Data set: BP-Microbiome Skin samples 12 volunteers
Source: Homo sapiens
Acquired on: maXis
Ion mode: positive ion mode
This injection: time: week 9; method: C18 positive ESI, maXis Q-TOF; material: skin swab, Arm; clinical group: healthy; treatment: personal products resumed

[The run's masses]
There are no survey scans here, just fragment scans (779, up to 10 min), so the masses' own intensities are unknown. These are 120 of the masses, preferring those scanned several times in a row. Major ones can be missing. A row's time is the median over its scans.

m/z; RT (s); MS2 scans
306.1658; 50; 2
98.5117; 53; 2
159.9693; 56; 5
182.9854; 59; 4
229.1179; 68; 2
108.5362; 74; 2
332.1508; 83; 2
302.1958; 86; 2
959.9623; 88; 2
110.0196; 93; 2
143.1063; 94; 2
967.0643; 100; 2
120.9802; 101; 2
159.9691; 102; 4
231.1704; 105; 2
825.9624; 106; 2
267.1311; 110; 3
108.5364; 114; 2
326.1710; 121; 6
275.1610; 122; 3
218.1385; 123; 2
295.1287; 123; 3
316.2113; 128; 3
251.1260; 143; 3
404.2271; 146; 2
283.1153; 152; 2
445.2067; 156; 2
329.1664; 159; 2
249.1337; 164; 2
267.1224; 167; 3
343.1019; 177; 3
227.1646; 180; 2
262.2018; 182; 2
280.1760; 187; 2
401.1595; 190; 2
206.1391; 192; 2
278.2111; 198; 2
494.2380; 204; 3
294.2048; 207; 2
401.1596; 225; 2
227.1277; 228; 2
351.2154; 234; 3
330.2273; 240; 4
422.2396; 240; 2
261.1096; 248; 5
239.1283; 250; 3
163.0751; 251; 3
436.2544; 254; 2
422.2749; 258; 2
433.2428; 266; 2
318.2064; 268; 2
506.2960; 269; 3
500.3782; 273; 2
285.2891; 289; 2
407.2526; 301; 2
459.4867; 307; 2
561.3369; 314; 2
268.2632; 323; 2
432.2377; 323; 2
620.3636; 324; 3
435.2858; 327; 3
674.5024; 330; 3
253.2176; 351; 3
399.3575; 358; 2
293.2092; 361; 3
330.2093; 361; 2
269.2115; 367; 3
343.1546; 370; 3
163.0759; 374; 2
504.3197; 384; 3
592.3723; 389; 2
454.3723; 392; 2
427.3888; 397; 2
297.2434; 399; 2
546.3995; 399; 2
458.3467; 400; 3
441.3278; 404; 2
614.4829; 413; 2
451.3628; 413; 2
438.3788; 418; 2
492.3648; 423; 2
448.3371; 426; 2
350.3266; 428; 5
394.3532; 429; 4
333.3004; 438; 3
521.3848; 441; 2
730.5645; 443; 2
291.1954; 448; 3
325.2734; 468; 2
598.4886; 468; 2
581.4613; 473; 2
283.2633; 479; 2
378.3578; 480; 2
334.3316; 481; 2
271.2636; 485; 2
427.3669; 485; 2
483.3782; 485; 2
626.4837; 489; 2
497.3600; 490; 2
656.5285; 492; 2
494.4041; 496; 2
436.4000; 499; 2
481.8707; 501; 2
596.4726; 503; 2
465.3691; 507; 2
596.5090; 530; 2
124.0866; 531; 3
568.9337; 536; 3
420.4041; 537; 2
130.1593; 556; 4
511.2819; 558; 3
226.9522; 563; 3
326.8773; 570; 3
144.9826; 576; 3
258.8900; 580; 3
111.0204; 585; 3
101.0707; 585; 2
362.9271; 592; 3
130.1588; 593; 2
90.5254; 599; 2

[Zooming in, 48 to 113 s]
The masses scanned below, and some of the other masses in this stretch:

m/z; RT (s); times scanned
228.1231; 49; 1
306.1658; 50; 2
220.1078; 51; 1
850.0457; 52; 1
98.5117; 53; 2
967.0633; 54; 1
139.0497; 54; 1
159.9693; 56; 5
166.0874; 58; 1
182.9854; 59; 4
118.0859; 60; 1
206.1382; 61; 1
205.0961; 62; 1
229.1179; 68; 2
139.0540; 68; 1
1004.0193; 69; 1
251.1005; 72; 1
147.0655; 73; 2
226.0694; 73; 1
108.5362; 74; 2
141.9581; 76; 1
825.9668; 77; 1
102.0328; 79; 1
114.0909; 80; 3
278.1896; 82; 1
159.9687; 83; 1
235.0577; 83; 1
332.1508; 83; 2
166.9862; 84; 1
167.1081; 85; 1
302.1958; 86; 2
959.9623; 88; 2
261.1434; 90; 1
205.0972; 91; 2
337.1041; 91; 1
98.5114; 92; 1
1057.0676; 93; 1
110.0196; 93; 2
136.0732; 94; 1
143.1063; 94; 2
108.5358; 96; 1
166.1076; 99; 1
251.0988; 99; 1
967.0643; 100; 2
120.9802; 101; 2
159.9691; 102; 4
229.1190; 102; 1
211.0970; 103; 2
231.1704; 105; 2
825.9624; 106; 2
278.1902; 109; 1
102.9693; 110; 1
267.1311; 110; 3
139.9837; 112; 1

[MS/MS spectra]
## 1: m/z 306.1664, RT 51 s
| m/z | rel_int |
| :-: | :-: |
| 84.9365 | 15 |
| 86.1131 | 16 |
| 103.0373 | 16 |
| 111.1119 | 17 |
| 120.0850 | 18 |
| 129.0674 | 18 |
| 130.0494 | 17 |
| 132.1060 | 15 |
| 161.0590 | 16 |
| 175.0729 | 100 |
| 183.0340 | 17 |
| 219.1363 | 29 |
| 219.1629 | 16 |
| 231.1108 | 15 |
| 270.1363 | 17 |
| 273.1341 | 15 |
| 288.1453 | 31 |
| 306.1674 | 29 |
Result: The ion is C12H24N3O6+. A better scan would help confirm this.

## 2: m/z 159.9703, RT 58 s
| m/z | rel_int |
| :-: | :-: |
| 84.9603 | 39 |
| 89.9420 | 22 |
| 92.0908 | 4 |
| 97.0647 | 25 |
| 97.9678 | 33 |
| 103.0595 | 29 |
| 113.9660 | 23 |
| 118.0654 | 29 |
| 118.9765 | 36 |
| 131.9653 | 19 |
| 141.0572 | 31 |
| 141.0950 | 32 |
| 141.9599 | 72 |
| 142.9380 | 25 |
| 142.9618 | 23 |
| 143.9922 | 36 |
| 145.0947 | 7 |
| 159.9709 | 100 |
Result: Ion formula probably C4H2NO4S+. A better scan would help confirm this. Some main peaks are unassigned, so the spectrum may be mixed.

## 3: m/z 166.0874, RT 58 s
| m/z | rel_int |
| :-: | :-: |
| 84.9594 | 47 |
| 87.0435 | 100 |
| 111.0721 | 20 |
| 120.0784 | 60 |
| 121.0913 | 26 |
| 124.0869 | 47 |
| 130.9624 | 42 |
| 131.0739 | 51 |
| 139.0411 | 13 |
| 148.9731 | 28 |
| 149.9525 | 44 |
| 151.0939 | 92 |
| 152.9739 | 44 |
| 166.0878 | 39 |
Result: Ion formula probably C9H12NO2+. A better scan would help confirm this.

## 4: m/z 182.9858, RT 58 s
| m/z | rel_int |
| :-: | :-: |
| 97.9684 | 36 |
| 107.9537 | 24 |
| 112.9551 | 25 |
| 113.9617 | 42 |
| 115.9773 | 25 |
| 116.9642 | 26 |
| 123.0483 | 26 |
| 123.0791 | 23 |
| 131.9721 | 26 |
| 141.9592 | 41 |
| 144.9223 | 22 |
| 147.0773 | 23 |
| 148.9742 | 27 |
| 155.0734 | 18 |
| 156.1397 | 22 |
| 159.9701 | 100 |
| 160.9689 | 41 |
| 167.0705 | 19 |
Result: Likely inorganic or metal-containing ion. A better scan would help confirm this.

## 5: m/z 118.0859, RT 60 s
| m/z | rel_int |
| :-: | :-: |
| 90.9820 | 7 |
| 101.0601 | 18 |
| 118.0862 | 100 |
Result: The ion is C5H12NO2+. A better scan would help confirm this.
Annotated peaks: 101.0601 C5H9O2+ | 118.0862 C5H12NO2+ precursor

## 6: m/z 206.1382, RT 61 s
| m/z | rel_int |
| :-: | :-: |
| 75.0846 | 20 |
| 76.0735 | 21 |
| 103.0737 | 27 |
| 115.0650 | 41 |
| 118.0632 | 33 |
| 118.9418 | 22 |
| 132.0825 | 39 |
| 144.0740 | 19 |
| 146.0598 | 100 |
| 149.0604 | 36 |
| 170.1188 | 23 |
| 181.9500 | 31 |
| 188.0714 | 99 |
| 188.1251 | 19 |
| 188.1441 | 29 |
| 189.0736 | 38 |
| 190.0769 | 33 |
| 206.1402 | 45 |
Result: The ion is C9H20NO4+. A better scan would help confirm this. Some main peaks are unassigned, so the spectrum may be mixed.

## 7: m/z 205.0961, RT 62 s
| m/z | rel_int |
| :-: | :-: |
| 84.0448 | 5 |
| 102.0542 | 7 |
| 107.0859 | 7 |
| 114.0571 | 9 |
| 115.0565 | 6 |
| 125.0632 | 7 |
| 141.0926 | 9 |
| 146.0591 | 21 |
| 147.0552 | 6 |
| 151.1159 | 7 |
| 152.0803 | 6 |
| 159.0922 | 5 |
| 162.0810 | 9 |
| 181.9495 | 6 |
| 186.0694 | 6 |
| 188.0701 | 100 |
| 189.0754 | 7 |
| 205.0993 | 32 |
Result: Ion C11H13N2O2+, likely [M+H]+ of C11H12N2O2; structure open.
Annotated peaks: 84.0448 C4H6NO+ | 102.0542 C4H8NO2+ | 107.0859 C8H11+ | 146.0591 C9H8NO+ | 147.0552 C8H7N2O+ | 159.0922 C10H11N2+ | 188.0701 C11H10NO2+ | 205.0993 C11H13N2O2+ precursor

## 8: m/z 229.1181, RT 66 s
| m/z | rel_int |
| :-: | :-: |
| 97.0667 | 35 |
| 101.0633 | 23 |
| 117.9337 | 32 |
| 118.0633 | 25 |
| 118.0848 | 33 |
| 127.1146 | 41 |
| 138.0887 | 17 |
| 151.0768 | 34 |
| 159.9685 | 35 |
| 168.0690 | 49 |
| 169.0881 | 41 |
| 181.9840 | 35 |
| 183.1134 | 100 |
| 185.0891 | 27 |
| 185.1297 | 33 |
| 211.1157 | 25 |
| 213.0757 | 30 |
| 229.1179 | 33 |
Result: The ion is C10H17N2O4+. A better scan would help confirm this.

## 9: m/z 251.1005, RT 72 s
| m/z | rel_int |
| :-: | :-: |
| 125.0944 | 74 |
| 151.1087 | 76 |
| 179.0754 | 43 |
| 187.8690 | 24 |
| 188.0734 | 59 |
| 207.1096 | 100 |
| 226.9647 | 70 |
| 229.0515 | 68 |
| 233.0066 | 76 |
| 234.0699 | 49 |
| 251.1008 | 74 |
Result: The ion is C10H16N2NaO4+. This ion alone may not settle the call.

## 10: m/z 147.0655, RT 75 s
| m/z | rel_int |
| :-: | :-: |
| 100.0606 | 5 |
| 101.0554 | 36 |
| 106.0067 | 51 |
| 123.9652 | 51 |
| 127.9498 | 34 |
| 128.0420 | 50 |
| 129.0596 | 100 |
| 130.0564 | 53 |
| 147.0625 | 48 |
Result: Ion C6H11O4+, likely [M+H]+ of C6H10O4; structure open. Some main peaks are unassigned, so the spectrum may be mixed.

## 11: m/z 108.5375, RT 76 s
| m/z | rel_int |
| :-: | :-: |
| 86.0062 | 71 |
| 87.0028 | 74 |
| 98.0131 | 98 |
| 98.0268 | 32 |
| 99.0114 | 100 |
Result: Likely inorganic or metal-containing ion. A better scan would help confirm this.

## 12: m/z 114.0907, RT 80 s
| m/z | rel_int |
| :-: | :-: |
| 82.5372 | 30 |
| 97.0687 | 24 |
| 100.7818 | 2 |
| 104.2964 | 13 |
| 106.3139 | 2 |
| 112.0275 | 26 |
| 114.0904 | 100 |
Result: The ion is C6H12NO+. A better scan would help confirm this.

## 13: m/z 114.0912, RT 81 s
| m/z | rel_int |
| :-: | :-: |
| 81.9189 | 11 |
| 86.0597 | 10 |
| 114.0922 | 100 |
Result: The ion is C6H12NO+. A better scan would help confirm this.

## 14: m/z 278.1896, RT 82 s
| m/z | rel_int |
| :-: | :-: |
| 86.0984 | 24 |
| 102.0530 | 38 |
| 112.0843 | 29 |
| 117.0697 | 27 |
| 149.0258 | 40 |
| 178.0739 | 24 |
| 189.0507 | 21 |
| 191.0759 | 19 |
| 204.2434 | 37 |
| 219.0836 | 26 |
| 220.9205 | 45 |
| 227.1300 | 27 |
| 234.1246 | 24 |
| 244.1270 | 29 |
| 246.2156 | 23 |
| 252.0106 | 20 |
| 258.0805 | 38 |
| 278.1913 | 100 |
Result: Ion formula probably C20H24N+. A better scan would help confirm this. Some main peaks are unassigned, so the spectrum may be mixed.

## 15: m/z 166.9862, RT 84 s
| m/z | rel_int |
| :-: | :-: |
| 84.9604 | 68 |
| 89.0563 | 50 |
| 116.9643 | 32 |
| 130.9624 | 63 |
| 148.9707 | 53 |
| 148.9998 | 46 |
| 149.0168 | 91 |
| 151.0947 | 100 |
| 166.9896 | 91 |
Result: Likely inorganic or metal-containing ion. A better scan would help confirm this.

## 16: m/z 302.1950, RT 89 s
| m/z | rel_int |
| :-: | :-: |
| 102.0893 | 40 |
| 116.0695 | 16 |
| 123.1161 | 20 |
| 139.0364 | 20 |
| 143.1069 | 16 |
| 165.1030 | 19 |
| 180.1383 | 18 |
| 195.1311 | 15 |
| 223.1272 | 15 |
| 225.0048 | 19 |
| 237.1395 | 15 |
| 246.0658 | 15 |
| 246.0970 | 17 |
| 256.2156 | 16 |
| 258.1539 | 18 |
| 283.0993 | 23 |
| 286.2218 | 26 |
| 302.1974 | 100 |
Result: Low-mass fragments fit 116.0695 C5H10NO2+.

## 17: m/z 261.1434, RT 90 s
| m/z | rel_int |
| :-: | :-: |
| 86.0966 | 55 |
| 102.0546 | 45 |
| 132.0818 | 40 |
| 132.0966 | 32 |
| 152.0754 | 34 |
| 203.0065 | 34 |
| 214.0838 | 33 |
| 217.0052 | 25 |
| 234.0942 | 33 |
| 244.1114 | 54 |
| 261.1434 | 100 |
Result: The ion is C11H21N2O5+. A better scan would help confirm this.

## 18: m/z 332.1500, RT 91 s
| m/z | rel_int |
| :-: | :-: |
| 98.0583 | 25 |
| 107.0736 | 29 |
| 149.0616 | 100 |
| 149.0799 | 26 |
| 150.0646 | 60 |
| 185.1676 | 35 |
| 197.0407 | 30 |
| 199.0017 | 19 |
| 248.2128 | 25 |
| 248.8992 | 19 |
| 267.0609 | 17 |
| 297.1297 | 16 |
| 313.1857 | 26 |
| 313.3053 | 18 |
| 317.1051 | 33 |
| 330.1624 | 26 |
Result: The ion is C18H22NO5+. A better scan would help confirm this. Some main peaks are unassigned, so the spectrum may be mixed.

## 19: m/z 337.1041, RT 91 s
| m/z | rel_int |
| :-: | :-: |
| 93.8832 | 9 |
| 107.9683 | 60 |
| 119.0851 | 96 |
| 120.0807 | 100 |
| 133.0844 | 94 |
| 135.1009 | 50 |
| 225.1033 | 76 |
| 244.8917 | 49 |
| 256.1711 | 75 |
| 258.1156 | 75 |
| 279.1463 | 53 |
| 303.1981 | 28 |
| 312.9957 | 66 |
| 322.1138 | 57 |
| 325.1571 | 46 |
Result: Low-mass fragments fit 135.1009 C6H15O3+, 120.0807 C8H10N+. Commonly read as 120.0807 (phenylalanine immonium), though other structures fit. Ranked ion formulas (unconfirmed): C15H17N2O7+ 0.26.

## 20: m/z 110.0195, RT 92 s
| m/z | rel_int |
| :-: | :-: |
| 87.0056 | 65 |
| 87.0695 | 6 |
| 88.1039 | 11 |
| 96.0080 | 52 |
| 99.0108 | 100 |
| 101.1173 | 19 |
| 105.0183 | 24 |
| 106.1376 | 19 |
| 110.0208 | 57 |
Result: Unassigned.

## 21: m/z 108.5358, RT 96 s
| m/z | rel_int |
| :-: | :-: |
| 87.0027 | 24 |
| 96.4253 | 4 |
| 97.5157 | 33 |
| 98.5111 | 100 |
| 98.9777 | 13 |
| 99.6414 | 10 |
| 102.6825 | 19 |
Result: Likely inorganic or metal-containing ion. A better scan would help confirm this.

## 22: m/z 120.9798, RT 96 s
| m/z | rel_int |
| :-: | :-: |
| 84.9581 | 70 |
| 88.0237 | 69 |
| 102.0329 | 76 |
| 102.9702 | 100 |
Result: Likely inorganic or metal-containing ion. A better scan would help confirm this.

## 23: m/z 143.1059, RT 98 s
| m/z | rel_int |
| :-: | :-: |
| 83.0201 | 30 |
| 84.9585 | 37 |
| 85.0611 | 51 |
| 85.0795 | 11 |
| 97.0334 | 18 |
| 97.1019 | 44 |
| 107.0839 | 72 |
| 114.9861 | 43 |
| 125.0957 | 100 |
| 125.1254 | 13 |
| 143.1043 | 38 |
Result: The ion is C8H15O2+. A better scan would help confirm this.

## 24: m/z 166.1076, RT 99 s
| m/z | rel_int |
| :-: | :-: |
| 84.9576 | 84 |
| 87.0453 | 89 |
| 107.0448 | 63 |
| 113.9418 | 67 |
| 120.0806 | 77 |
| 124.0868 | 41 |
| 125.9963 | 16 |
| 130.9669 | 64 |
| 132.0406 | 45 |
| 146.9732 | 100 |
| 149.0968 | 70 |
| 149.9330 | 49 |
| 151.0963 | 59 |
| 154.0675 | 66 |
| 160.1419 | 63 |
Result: No confident match or formula.

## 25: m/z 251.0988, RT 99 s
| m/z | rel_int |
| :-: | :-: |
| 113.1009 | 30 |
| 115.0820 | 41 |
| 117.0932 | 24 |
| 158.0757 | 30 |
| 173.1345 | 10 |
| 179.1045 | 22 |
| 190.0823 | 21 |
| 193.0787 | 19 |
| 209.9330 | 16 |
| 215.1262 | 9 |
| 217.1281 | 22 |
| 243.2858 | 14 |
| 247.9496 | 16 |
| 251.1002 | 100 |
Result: Ion formula probably C10H16N2NaO4+. This ion alone may not settle the call.

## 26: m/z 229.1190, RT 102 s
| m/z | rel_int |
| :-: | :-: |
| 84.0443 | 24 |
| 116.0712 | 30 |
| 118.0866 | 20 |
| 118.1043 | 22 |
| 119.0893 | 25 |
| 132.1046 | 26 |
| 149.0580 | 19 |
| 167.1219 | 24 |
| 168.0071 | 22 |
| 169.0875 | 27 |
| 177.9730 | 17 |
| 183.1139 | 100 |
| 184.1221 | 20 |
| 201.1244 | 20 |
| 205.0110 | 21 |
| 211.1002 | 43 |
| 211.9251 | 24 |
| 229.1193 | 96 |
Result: The ion is C10H17N2O4+. A better scan would help confirm this.

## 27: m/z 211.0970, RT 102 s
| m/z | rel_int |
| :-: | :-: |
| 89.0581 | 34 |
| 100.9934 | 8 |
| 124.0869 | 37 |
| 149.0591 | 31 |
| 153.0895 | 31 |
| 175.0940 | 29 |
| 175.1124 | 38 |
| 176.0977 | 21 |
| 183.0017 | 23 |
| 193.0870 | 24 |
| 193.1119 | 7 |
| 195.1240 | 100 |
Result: Ion formula probably C11H15O4+. Some main peaks are unassigned, so the spectrum may be mixed.

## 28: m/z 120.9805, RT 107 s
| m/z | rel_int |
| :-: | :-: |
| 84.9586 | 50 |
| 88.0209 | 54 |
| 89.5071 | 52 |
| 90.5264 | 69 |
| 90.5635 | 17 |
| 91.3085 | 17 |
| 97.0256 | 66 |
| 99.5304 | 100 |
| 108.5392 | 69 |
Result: Likely inorganic or metal-containing ion. A better scan would help confirm this.

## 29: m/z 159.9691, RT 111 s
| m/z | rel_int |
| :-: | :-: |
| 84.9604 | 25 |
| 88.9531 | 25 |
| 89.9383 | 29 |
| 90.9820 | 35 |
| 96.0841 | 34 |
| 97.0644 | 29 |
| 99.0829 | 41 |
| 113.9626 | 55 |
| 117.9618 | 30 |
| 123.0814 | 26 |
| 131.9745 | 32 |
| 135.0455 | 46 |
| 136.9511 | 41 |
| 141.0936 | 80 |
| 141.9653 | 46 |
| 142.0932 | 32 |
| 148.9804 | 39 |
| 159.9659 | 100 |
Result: Mass differences fit CO to 131.9745, CH2O2 to 113.9626.

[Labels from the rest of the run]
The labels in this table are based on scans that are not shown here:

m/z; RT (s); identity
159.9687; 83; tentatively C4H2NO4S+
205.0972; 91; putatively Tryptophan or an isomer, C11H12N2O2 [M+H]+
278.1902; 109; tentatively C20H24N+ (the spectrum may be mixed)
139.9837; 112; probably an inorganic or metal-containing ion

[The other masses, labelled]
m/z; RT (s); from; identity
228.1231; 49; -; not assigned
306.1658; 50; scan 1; probably C12H24N3O6+
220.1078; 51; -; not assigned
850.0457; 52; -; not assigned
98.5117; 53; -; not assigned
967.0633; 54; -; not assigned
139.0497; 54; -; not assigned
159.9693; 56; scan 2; tentatively C4H2NO4S+ (the spectrum may be mixed)
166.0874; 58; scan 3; tentatively C9H12NO2+
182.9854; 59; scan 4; probably an inorganic or metal-containing ion
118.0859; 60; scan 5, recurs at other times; probably C5H12NO2+ (perhaps background, or a peak's tail)
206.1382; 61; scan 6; probably C9H20NO4+ (the spectrum may be mixed)
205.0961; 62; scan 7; probably C11H12N2O2 [M+H]+
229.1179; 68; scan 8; probably C10H17N2O4+
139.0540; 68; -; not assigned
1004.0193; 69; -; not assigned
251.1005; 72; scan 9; probably C10H16N2NaO4+
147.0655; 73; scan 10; probably C6H10O4 [M+H]+ (the spectrum may be mixed)
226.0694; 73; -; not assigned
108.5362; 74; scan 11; probably an inorganic or metal-containing ion
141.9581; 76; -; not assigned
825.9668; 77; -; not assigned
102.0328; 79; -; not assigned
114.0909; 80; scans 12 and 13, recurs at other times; probably C6H12NO+ (perhaps background, or a peak's tail)
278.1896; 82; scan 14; tentatively C20H24N+ (the spectrum may be mixed)
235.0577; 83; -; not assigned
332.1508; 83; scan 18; probably C18H22NO5+ (the spectrum may be mixed)
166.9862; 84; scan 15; probably an inorganic or metal-containing ion
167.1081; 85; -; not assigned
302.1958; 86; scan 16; not assigned
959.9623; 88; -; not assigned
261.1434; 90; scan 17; probably C11H21N2O5+
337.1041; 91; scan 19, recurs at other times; not assigned (perhaps background, or a peak's tail)
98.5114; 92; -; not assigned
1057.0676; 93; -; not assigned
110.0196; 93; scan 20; not assigned
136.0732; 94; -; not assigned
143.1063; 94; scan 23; probably C8H15O2+
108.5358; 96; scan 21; probably an inorganic or metal-containing ion
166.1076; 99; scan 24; not assigned
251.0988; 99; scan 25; tentatively C10H16N2NaO4+
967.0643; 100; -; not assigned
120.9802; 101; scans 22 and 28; probably an inorganic or metal-containing ion
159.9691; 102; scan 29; not assigned
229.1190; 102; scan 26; probably C10H17N2O4+
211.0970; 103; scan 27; tentatively C11H15O4+ (the spectrum may be mixed)
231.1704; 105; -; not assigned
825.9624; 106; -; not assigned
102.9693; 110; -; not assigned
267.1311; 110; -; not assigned